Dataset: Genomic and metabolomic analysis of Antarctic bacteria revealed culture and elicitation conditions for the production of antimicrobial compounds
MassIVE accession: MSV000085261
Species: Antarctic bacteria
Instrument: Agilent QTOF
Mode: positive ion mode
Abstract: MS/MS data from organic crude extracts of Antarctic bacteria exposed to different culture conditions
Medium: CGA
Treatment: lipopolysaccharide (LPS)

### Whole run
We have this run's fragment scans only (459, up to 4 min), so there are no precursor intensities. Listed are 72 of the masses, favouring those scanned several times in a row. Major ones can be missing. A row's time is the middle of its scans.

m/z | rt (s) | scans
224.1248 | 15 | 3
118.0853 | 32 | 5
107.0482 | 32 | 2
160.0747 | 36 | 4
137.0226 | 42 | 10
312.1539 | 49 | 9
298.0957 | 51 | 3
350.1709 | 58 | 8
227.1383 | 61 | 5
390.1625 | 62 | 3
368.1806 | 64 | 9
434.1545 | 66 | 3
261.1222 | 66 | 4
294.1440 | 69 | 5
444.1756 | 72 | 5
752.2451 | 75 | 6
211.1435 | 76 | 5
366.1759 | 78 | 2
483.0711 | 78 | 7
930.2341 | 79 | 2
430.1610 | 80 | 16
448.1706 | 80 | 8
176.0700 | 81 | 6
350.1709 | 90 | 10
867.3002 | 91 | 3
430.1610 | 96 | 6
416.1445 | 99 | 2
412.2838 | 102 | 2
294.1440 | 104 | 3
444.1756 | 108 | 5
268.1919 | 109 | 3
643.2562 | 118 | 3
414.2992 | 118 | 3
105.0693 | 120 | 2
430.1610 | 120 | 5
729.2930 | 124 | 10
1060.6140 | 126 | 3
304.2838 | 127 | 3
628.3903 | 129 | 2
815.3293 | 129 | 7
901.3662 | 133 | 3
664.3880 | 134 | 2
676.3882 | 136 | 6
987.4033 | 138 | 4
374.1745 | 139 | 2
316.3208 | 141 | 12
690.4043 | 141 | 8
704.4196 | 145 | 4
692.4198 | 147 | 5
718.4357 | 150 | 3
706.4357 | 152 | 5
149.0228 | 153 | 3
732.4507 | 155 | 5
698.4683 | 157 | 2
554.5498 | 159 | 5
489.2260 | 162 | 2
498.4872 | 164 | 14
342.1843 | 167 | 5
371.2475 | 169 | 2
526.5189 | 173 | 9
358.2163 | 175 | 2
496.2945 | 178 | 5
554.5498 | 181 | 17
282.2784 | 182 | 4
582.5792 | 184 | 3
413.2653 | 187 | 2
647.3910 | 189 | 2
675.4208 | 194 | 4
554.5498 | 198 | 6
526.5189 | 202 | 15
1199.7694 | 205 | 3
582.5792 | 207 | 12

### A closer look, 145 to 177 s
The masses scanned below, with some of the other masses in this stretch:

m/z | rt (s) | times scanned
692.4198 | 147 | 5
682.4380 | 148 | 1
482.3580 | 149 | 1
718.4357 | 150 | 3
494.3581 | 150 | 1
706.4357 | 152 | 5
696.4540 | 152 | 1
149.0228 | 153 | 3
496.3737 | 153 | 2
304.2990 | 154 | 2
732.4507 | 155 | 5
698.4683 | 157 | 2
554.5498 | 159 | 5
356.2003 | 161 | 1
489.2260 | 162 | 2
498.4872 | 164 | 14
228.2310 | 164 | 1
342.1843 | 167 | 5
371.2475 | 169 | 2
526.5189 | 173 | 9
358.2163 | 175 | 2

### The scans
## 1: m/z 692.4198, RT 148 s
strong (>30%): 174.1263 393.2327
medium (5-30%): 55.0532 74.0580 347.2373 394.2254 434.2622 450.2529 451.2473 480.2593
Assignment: Ion C33H59N5NaO9+, likely [M+Na]+ of C33H59N5O9; structure open. This scan alone may not settle the call.
Assigned peaks:
55.0532: C4H7+
Structure candidates for C33H59N5O9 [M+Na]+, most likely first:
Stephensiolide I, CCCCCCCCCCCC(=O)NC1C(=O)NC(CO)C(=O)NC(CO)C(=O)NC(C(C)C)C(=O)NC(C(C)CC)C(=O)OC1C, p=0.11
none of these, p=0.89

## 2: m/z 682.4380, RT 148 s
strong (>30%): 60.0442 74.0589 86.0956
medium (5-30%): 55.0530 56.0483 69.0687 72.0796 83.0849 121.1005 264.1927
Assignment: Ion formula probably C34H60N5O9+.
Assigned peaks:
55.0530: C4H7+
56.0483: C3H6N+
60.0442: C2H6NO+
69.0687: C5H9+
72.0796: C4H10N+
74.0589: C3H8NO+
83.0849: C6H11+
86.0956: C5H12N+
121.1005: C9H13+
Structure candidates for C34H59N5O9 [M+H]+, most likely first:
CCCCCCC=CCCCC(=O)NC1C(=O)NC(CO)C(=O)NC(CO)C(=O)NC(C(C)CC)C(=O)NC(C(C)CC)C(=O)OC1C (in silico), p=0.09
Stephensiolide H, CCCCCCCC=CCCCC(=O)NC1C(=O)NC(CO)C(=O)NC(CO)C(=O)NC(C(C)C)C(=O)NC(C(C)CC)C(=O)OC1C, p=0.03
none of these, p=0.88

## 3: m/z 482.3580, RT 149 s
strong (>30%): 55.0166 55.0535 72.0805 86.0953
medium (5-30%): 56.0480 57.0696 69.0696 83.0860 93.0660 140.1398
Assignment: By mass alone: 86.0953 C5H12N+, 83.0860 C6H11+, 72.0805 C4H10N+, 69.0696 C5H9+, 57.0696 C4H9+, 56.0480 C3H6N+, 55.0535 C4H7+, 55.0166 C3H3O+. Possible markers: 86.0953 (leucine or isoleucine immonium). Ranked ion formulas (unconfirmed): C31H48NO3+, score 0.17. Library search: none.

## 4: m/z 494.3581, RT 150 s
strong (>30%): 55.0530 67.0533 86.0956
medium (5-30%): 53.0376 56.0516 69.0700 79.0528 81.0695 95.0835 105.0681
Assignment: By mass alone: 86.0956 C5H12N+, 69.0700 C5H9+, 55.0530 C4H7+. Possible markers: 86.0956 (leucine or isoleucine immonium). Ranked ion formulas (unconfirmed): C32H48NO3+, score 0.13. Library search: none.

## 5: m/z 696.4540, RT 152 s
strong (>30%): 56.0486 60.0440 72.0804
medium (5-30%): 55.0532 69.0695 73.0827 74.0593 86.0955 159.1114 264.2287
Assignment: By mass alone: 86.0955 C5H12N+, 74.0593 C3H8NO+, 72.0804 C4H10N+, 69.0695 C5H9+, 60.0440 C2H6NO+, 56.0486 C3H6N+, 55.0532 C4H7+. Possible markers: 86.0955 (leucine or isoleucine immonium). No formula scored well. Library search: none.

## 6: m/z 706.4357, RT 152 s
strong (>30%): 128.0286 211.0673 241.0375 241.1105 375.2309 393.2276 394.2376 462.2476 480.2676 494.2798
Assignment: Ion C34H61N5NaO9+, likely [M+Na]+ of C34H61N5O9; structure open. Another ion of the same compound would help confirm this.

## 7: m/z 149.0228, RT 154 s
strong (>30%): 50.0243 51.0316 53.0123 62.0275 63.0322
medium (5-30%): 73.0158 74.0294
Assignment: Ion formula probably C8H5O3+. Much of the strong signal is not assigned to this ion.

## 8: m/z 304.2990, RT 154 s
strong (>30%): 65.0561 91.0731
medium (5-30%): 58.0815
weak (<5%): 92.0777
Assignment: Composition C21H38N+; not identified further. This scan alone may not settle the call. Much of the strong signal is not assigned to this ion.

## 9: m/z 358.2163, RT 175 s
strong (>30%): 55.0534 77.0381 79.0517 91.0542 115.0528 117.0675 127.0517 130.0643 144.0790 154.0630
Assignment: By mass alone: 91.0542 C7H7+, 55.0534 C4H7+. Possible markers: 91.0542 (benzyl or tropylium). No formula scored well. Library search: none.

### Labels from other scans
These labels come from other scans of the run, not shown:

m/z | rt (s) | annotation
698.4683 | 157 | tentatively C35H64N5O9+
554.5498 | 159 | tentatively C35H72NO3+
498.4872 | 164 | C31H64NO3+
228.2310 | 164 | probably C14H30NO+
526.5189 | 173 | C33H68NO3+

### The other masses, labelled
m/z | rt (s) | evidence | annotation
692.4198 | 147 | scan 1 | probably C33H59N5O9 [M+Na]+
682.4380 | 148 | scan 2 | tentatively C34H60N5O9+
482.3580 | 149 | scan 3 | unlabelled
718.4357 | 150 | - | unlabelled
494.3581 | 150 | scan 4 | unlabelled
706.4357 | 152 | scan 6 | probably C34H61N5O9 [M+Na]+
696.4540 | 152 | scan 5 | unlabelled
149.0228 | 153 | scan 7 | tentatively C8H5O3+ (the spectrum may be mixed)
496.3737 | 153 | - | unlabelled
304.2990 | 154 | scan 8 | probably C21H38N+ (the spectrum may be mixed)
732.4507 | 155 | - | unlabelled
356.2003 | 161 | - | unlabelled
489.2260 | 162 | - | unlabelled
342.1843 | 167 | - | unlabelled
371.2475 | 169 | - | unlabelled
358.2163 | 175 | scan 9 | unlabelled